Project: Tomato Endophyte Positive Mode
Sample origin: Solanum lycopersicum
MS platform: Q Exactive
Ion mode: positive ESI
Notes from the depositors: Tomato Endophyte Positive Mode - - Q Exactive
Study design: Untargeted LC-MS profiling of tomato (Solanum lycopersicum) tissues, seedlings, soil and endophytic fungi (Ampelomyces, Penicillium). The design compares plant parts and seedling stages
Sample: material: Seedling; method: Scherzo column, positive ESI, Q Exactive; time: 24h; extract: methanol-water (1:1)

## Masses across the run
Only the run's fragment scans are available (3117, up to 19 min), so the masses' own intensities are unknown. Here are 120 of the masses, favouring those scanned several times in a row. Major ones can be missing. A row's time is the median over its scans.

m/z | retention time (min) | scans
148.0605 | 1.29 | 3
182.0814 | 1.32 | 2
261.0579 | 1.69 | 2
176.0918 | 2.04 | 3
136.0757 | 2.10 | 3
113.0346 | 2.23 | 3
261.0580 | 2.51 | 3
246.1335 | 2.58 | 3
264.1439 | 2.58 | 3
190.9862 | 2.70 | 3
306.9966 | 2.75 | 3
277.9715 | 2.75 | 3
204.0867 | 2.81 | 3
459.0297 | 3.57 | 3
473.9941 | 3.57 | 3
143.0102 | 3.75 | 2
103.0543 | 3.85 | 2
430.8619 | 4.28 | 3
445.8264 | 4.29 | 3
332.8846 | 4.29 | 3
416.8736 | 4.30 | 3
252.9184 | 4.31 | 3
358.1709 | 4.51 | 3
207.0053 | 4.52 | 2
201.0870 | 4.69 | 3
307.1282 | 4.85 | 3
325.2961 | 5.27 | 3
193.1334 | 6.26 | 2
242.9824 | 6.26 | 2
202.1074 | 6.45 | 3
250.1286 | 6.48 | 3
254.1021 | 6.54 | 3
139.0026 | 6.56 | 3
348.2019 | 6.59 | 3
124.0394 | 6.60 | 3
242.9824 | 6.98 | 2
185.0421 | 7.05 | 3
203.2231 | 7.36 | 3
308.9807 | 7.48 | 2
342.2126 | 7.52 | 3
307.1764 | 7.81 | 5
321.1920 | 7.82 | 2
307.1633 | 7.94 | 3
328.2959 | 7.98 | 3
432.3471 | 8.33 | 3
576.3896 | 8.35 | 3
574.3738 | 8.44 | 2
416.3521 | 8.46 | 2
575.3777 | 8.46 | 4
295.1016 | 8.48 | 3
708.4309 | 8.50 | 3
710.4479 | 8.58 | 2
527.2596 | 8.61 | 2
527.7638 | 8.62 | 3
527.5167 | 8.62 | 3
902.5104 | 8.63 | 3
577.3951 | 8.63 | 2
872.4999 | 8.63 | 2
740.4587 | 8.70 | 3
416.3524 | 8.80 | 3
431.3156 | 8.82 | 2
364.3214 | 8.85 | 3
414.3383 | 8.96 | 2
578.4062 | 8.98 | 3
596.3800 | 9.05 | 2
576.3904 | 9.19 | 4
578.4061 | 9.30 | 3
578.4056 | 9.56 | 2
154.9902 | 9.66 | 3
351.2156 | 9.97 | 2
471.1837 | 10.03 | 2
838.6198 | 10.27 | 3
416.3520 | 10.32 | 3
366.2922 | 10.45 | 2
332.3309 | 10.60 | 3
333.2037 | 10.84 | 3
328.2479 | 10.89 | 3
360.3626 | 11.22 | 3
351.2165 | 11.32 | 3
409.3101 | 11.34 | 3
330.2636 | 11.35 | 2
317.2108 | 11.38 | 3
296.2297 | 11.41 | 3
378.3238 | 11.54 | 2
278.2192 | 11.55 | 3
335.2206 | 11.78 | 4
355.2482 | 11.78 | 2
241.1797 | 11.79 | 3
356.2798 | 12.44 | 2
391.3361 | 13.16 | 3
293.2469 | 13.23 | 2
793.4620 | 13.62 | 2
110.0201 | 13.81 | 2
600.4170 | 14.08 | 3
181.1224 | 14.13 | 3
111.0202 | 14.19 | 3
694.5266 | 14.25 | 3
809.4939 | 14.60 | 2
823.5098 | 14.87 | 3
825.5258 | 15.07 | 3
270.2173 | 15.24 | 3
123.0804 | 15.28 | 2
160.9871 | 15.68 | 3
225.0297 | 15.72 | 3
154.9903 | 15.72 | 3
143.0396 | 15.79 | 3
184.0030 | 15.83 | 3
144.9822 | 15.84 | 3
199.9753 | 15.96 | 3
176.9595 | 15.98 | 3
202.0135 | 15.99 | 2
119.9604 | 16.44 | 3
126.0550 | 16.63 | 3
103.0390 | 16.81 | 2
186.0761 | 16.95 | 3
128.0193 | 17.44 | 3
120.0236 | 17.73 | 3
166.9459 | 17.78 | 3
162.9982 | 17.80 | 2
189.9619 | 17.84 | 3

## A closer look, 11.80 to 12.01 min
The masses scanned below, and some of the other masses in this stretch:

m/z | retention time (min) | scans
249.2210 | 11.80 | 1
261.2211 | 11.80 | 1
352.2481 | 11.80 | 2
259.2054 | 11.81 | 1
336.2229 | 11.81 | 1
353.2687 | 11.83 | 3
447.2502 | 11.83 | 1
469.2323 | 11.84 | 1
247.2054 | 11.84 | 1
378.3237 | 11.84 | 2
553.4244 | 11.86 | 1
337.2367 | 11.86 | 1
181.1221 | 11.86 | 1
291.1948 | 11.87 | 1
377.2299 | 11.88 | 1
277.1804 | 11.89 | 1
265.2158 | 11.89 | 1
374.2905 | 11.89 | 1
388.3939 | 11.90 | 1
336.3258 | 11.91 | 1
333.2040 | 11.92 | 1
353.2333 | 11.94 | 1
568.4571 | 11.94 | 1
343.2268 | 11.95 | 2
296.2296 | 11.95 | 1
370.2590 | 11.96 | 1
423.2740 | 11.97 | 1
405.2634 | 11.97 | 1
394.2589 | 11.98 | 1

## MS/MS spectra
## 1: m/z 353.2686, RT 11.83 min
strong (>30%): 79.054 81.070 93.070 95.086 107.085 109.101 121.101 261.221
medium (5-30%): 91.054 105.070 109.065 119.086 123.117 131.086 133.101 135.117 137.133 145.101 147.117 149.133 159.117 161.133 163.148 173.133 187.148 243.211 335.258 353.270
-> [M+H]+ of MG 18:3, C21H36O4.
Assigned peaks: 79.054 C6H7+; 81.070 C6H9+; 91.054 C7H7+; 93.070 C7H9+; 95.086 C7H11+; 105.070 C8H9+; 107.085 C8H11+; 109.065 C7H9O+; 109.101 C8H13+; 119.086 C9H11+; 121.101 C9H13+; 123.117 C9H15+; 131.086 C10H11+; 133.101 C10H13+; 135.117 C10H15+; 137.133 C10H17+; 145.101 C11H13+; 147.117 C11H15+; 149.133 C11H17+; 159.117 C12H15+; 161.133 C12H17+; 163.148 C12H19+; 173.133 C13H17+; 187.148 C14H19+; 243.211 C18H27+; 261.221 C18H29O+ loss of C3H8O3; 335.258 C21H35O3+ loss of H2O; 353.270 precursor

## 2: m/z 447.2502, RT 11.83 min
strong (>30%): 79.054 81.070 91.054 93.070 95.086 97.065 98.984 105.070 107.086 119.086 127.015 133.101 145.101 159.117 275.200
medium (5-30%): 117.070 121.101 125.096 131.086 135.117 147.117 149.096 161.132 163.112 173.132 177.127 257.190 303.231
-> Small ions: 173.132 C13H17+, 163.112 C11H15O+, 161.132 C12H17+, 159.117 C12H15+, 149.096 C10H13O+, 147.117 C11H15+, 145.101 C11H13+, 135.117 C10H15+, 133.101 C10H13+, 131.086 C10H11+, 125.096 C8H13O+, 121.101 C9H13+, 119.086 C9H11+, 117.070 C9H9+, 107.086 C8H11+, 105.070 C8H9+, 97.065 C6H9O+, 95.086 C7H11+, 93.070 C7H9+, 91.054 C7H7+, 81.070 C6H9+, 79.054 C6H7+. Tentative formulas, best first: C22H40O7P+, score 0.36. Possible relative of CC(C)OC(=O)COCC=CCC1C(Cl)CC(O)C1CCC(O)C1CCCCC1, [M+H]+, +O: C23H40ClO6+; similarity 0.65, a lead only.

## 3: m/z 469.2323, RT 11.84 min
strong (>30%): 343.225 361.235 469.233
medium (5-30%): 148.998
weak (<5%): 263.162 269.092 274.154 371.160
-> Tentative formulas, best first: C22H39NaO7P+, score 0.32.

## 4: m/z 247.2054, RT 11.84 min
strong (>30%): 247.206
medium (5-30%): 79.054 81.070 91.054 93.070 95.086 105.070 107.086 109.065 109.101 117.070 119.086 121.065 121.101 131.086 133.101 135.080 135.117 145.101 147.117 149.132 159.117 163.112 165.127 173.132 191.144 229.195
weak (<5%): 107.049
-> Composition C17H27O+; not identified further.
Assigned peaks: 79.054 C6H7+; 81.070 C6H9+; 91.054 C7H7+; 93.070 C7H9+; 95.086 C7H11+; 105.070 C8H9+; 107.049 C7H7O+; 107.086 C8H11+; 109.065 C7H9O+; 109.101 C8H13+; 117.070 C9H9+; 119.086 C9H11+; 121.065 C8H9O+; 121.101 C9H13+; 131.086 C10H11+; 133.101 C10H13+; 135.080 C9H11O+; 135.117 C10H15+; 145.101 C11H13+; 147.117 C11H15+; 149.132 C11H17+ loss of C6H10O; 159.117 C12H15+ loss of C5H12O; 163.112 C11H15O+ loss of C6H12; 165.127 C11H17O+ loss of C6H10; 173.132 C13H17+ loss of C4H10O; 191.144 C13H19O+ loss of C4H8; 229.195 C17H25+ loss of H2O; 247.206 precursor

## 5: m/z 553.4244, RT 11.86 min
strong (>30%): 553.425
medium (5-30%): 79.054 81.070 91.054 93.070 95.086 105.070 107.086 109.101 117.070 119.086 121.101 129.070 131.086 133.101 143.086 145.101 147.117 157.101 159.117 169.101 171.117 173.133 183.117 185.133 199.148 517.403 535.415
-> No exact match. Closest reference: Panaxatriol, CC1(C)CCCC(C)(C2CCC3(C)C2C(O)CC2C4(C)CCC(O)C(C)(C)C4C(O)CC23C)O1 ([M+H]+ 477.3938), shifted by +76.0313 (+C6H4). Formula C36H56O4, [M+H]+. The link is tentative.
Assigned peaks: 79.054 C6H7+; 81.070 C6H9+; 91.054 C7H7+; 93.070 C7H9+; 95.086 C7H11+; 105.070 C8H9+; 107.086 C8H11+; 109.101 C8H13+; 117.070 C9H9+; 119.086 C9H11+; 121.101 C9H13+; 131.086 C10H11+; 133.101 C10H13+; 143.086 C11H11+; 145.101 C11H13+; 147.117 C11H15+; 157.101 C12H13+; 159.117 C12H15+; 169.101 C13H13+; 171.117 C13H15+; 173.133 C13H17+; 183.117 C14H15+; 185.133 C14H17+; 199.148 C15H19+; 553.425 precursor

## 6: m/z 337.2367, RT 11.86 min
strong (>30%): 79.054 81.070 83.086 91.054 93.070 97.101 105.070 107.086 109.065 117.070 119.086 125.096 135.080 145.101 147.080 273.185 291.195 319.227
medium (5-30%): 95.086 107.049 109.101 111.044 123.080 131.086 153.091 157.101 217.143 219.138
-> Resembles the [M+H-H2O]+ spectrum of FA 18:3;O2 (m/z 293.2111); the precursor differs by +C2H4O. That gives C20H33O4+. The link is tentative.
Assigned peaks: 79.054 C6H7+; 81.070 C6H9+; 83.086 C6H11+; 91.054 C7H7+; 93.070 C7H9+; 95.086 C7H11+; 97.101 C7H13+; 105.070 C8H9+; 107.049 C7H7O+; 107.086 C8H11+; 109.065 C7H9O+; 109.101 C8H13+; 117.070 C9H9+; 119.086 C9H11+; 123.080 C8H11O+; 125.096 C8H13O+; 131.086 C10H11+; 135.080 C9H11O+; 145.101 C11H13+; 153.091 C9H13O2+; 157.101 C12H13+; 319.227 C20H31O3+ loss of H2O

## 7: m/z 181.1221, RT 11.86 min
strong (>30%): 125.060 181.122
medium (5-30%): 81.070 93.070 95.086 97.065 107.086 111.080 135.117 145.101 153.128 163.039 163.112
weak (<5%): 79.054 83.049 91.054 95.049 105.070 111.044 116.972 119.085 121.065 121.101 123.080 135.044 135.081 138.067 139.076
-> C11H17O2+; most likely C11H16O2 as [M+H]+. No structure assigned.
Assigned peaks: 79.054 C6H7+; 81.070 C6H9+; 83.049 C5H7O+ loss of C6H10O; 91.054 C7H7+ loss of C4H10O2; 93.070 C7H9+ loss of C4H8O2; 95.049 C6H7O+ loss of C5H10O; 95.086 C7H11+ loss of C4H6O2; 97.065 C6H9O+ loss of C5H8O; 105.070 C8H9+ loss of C3H8O2; 107.086 C8H11+ loss of C3H6O2; 111.044 C6H7O2+ loss of C5H10; 111.080 C7H11O+ loss of C4H6O; 119.085 C9H11+ loss of C2H6O2; 121.065 C8H9O+ loss of C3H8O; 121.101 C9H13+ loss of C2H4O2; 123.080 C8H11O+ loss of C3H6O; 125.060 C7H9O2+ loss of C4H8; 135.081 C9H11O+ loss of C2H6O; 135.117 C10H15+ loss of CH2O2; 139.076 C8H11O2+ loss of C3H6; 145.101 C11H13+ loss of 2 H2O; 153.128 C10H17O+ loss of CO; 163.112 C11H15O+ loss of H2O; 181.122 precursor

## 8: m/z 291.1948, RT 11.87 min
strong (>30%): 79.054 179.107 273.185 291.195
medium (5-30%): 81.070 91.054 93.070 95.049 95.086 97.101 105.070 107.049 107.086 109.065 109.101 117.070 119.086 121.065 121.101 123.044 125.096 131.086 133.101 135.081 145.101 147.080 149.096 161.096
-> Level 3: related to the [M+H-H2O]+ ion of FA 18:4+1O, CCC=CCC1C(=O)C=CC1CCCCCCCC(=O)O, with +O (+15.9949 Da). That gives C18H27O3+. The formula is firmer than the structure.
Assigned peaks: 79.054 C6H7+; 81.070 C6H9+; 91.054 C7H7+; 93.070 C7H9+; 95.049 C6H7O+; 95.086 C7H11+; 105.070 C8H9+; 107.049 C7H7O+; 107.086 C8H11+; 109.065 C7H9O+; 109.101 C8H13+; 117.070 C9H9+; 119.086 C9H11+; 121.065 C8H9O+; 121.101 C9H13+; 123.044 C7H7O2+; 125.096 C8H13O+; 131.086 C10H11+; 133.101 C10H13+; 135.081 C9H11O+; 145.101 C11H13+; 147.080 C10H11O+; 149.096 C10H13O+; 161.096 C11H13O+; 179.107 C11H15O2+; 273.185 C18H25O2+ loss of H2O; 291.195 precursor

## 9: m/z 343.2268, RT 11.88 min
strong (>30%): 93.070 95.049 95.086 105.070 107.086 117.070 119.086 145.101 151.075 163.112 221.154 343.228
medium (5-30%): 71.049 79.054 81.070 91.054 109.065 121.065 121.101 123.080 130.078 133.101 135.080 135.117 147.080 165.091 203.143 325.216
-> Composition C22H31O3+; not identified further.
Assigned peaks: 71.049 C4H7O+; 79.054 C6H7+; 81.070 C6H9+; 91.054 C7H7+; 93.070 C7H9+; 95.049 C6H7O+; 95.086 C7H11+; 105.070 C8H9+; 107.086 C8H11+; 109.065 C7H9O+; 117.070 C9H9+; 119.086 C9H11+; 121.065 C8H9O+; 121.101 C9H13+; 123.080 C8H11O+; 130.078 C10H10+•; 133.101 C10H13+; 135.080 C9H11O+; 135.117 C10H15+; 145.101 C11H13+; 147.080 C10H11O+; 151.075 C9H11O2+; 163.112 C11H15O+; 165.091 C10H13O2+; 203.143 C14H19O+; 221.154 C14H21O2+; 325.216 C22H29O2+ loss of H2O; 343.228 precursor

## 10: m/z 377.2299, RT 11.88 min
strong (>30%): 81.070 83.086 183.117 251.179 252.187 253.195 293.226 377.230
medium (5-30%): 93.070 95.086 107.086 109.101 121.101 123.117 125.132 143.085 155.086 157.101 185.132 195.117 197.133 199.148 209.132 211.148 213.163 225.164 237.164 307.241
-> C20H34NaO5+; most likely C20H34O5 as [M+Na]+. No structure assigned. This ion alone may not settle the call.
Assigned peaks: 81.070 C6H9+; 83.086 C6H11+; 93.070 C7H9+; 95.086 C7H11+; 107.086 C8H11+; 109.101 C8H13+; 121.101 C9H13+; 123.117 C9H15+; 125.132 C9H17+; 143.085 C11H11+; 155.086 C12H11+; 157.101 C12H13+; 183.117 C14H15+; 185.132 C14H17+; 195.117 C15H15+; 197.133 C15H17+; 199.148 C15H19+; 225.164 C17H21+; 237.164 C18H21+; 251.179 C19H23+; 252.187 C19H24+•; 253.195 C19H25+; 377.230 precursor

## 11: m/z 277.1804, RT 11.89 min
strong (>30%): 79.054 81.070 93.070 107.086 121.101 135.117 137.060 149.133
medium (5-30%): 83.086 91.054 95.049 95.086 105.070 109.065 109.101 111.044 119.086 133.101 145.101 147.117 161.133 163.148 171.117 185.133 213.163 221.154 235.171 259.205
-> Best ion formula, uncertain: C17H25O3+.
Assigned peaks: 79.054 C6H7+; 81.070 C6H9+; 83.086 C6H11+; 91.054 C7H7+; 93.070 C7H9+; 95.049 C6H7O+; 95.086 C7H11+; 105.070 C8H9+; 107.086 C8H11+; 109.065 C7H9O+; 109.101 C8H13+; 111.044 C6H7O2+; 119.086 C9H11+; 121.101 C9H13+; 133.101 C10H13+; 135.117 C10H15+; 137.060 C8H9O2+; 145.101 C11H13+; 147.117 C11H15+; 149.133 C11H17+; 161.133 C12H17+; 163.148 C12H19+; 171.117 C13H15+; 185.133 C14H17+ loss of C3H8O3; 213.163 C16H21+ loss of CH2O2 + H2O; 221.154 C14H21O2+ loss of C3H4O

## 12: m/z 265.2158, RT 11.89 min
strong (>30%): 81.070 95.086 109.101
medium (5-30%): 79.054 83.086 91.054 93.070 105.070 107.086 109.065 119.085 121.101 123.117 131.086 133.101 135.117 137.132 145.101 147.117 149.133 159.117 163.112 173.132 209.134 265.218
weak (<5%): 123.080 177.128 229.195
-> Composition C17H29O2+; not identified further.
Assigned peaks: 79.054 C6H7+; 81.070 C6H9+; 83.086 C6H11+; 91.054 C7H7+; 93.070 C7H9+; 95.086 C7H11+; 105.070 C8H9+; 107.086 C8H11+; 109.065 C7H9O+; 109.101 C8H13+; 119.085 C9H11+; 121.101 C9H13+; 123.080 C8H11O+; 123.117 C9H15+; 131.086 C10H11+; 133.101 C10H13+; 135.117 C10H15+; 137.132 C10H17+; 145.101 C11H13+; 147.117 C11H15+; 149.133 C11H17+; 163.112 C11H15O+; 177.128 C12H17O+ loss of C5H12O; 229.195 C17H25+ loss of 2 H2O; 265.218 precursor

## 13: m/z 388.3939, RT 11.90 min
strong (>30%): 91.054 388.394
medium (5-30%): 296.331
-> [M]+ of C27H50N; a weak lead is N-Benzyldimethylstearyl ammonium, CCCCCCCCCCCCCCCCCC[N+](C)(C)Cc1ccccc1 or something close to it.
Assigned peaks: 91.054 C7H7+; 296.331 C20H42N+ loss of C7H8; 388.394 precursor

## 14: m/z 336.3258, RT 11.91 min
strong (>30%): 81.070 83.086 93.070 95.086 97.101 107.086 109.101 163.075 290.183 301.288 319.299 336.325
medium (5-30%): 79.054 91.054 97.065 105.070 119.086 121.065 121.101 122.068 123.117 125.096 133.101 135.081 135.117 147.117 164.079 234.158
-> C22H42NO+; most likely C22H41NO as [M+H]+. No structure assigned.
Assigned peaks: 79.054 C6H7+; 81.070 C6H9+; 83.086 C6H11+; 91.054 C7H7+; 93.070 C7H9+; 95.086 C7H11+; 97.065 C6H9O+; 97.101 C7H13+; 105.070 C8H9+; 107.086 C8H11+; 109.101 C8H13+; 119.086 C9H11+; 121.065 C8H9O+; 121.101 C9H13+; 123.117 C9H15+; 125.096 C8H13O+; 133.101 C10H13+; 135.081 C9H11O+; 135.117 C10H15+; 147.117 C11H15+; 301.288 C22H37+ loss of H2O + NH3; 319.299 C22H39O+ loss of NH3; 336.325 precursor

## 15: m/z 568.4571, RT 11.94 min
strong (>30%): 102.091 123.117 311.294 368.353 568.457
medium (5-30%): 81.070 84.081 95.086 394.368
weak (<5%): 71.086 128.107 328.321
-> Composition C33H62NO6+; not identified further. Class: Fatty Acyls.
Assigned peaks: 81.070 C6H9+; 84.081 C5H10N+; 95.086 C7H11+; 102.091 C5H12NO+; 123.117 C9H15+; 311.294 C20H39O2+; 368.353 C23H46NO2+; 394.368 C25H48NO2+; 568.457 precursor

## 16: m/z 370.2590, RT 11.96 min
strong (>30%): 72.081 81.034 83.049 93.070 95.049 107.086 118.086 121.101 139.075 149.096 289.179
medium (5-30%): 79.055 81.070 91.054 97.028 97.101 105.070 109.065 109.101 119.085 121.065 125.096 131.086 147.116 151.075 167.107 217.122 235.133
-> Best ion formula, uncertain: C20H36NO5+.
Assigned peaks: 79.055 C6H7+; 81.034 C5H5O+; 81.070 C6H9+; 83.049 C5H7O+; 91.054 C7H7+; 93.070 C7H9+; 95.049 C6H7O+; 97.028 C5H5O2+; 97.101 C7H13+; 105.070 C8H9+; 107.086 C8H11+; 109.065 C7H9O+; 109.101 C8H13+; 119.085 C9H11+; 121.065 C8H9O+; 121.101 C9H13+; 125.096 C8H13O+; 131.086 C10H11+; 139.075 C8H11O2+; 147.116 C11H15+; 149.096 C10H13O+; 151.075 C9H11O2+; 167.107 C10H15O2+; 289.179 C18H25O3+

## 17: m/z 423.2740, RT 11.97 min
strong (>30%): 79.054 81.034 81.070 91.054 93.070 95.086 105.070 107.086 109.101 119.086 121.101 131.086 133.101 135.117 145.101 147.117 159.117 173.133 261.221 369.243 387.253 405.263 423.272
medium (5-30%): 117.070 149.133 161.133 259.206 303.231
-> Composition C24H39O6+; not identified further.
Assigned peaks: 79.054 C6H7+; 81.034 C5H5O+; 81.070 C6H9+; 91.054 C7H7+; 93.070 C7H9+; 95.086 C7H11+; 105.070 C8H9+; 107.086 C8H11+; 109.101 C8H13+; 117.070 C9H9+; 119.086 C9H11+; 121.101 C9H13+; 131.086 C10H11+; 133.101 C10H13+; 135.117 C10H15+; 145.101 C11H13+; 147.117 C11H15+; 149.133 C11H17+; 159.117 C12H15+; 161.133 C12H17+; 173.133 C13H17+; 259.206 C18H27O+; 261.221 C18H29O+; 303.231 C20H31O2+; 369.243 C24H33O3+ loss of 3 H2O; 387.253 C24H35O4+ loss of 2 H2O; 405.263 C24H37O5+ loss of H2O; 423.272 precursor

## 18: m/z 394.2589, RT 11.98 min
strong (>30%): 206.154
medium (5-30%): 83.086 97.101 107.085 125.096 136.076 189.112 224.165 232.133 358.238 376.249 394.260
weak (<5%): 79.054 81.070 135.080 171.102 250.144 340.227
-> Composition C22H36NO5+; not identified further.
Assigned peaks: 83.086 C6H11+; 97.101 C7H13+; 107.085 C8H11+; 125.096 C8H13O+; 136.076 C8H10NO+; 189.112 C9H17O4+; 206.154 C13H20NO+; 224.165 C13H22NO2+; 232.133 C14H18NO2+; 358.238 C22H32NO3+ loss of 2 H2O; 376.249 C22H34NO4+ loss of H2O; 394.260 precursor

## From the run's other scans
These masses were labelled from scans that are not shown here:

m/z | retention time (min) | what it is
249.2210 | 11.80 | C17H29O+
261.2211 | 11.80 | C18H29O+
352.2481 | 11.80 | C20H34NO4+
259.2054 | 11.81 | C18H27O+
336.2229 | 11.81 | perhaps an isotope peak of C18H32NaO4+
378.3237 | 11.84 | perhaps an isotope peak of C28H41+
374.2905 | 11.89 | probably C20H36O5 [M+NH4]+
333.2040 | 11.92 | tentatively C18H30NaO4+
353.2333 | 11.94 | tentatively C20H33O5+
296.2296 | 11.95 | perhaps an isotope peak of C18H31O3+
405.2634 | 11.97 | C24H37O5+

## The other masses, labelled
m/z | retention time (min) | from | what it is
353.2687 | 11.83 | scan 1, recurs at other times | MG 18:3, C21H36O4 [M+H]+ (perhaps background, or a peak's tail)
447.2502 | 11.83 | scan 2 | unlabelled
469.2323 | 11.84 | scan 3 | unlabelled
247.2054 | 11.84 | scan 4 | C17H27O+
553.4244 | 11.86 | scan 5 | probably C36H56O4 [M+H]+
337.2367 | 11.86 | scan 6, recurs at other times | C20H33O4+ (perhaps background, or a peak's tail)
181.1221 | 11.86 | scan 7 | probably C11H16O2 [M+H]+
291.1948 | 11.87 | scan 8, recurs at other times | C18H27O3+ (perhaps background, or a peak's tail)
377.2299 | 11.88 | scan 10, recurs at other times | probably C20H34O5 [M+Na]+ (perhaps background, or a peak's tail)
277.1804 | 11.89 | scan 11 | tentatively C17H25O3+
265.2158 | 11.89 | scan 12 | C17H29O2+
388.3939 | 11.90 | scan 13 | tentatively N-Benzyldimethylstearyl ammonium or an isomer, C27H50N [M]+, usually a lab contaminant
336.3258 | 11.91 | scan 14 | probably C22H41NO [M+H]+
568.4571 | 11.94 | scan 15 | C33H62NO6+
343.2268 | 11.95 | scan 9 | C22H31O3+
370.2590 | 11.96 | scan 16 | tentatively C20H36NO5+
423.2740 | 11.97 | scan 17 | C24H39O6+
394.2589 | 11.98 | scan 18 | C22H36NO5+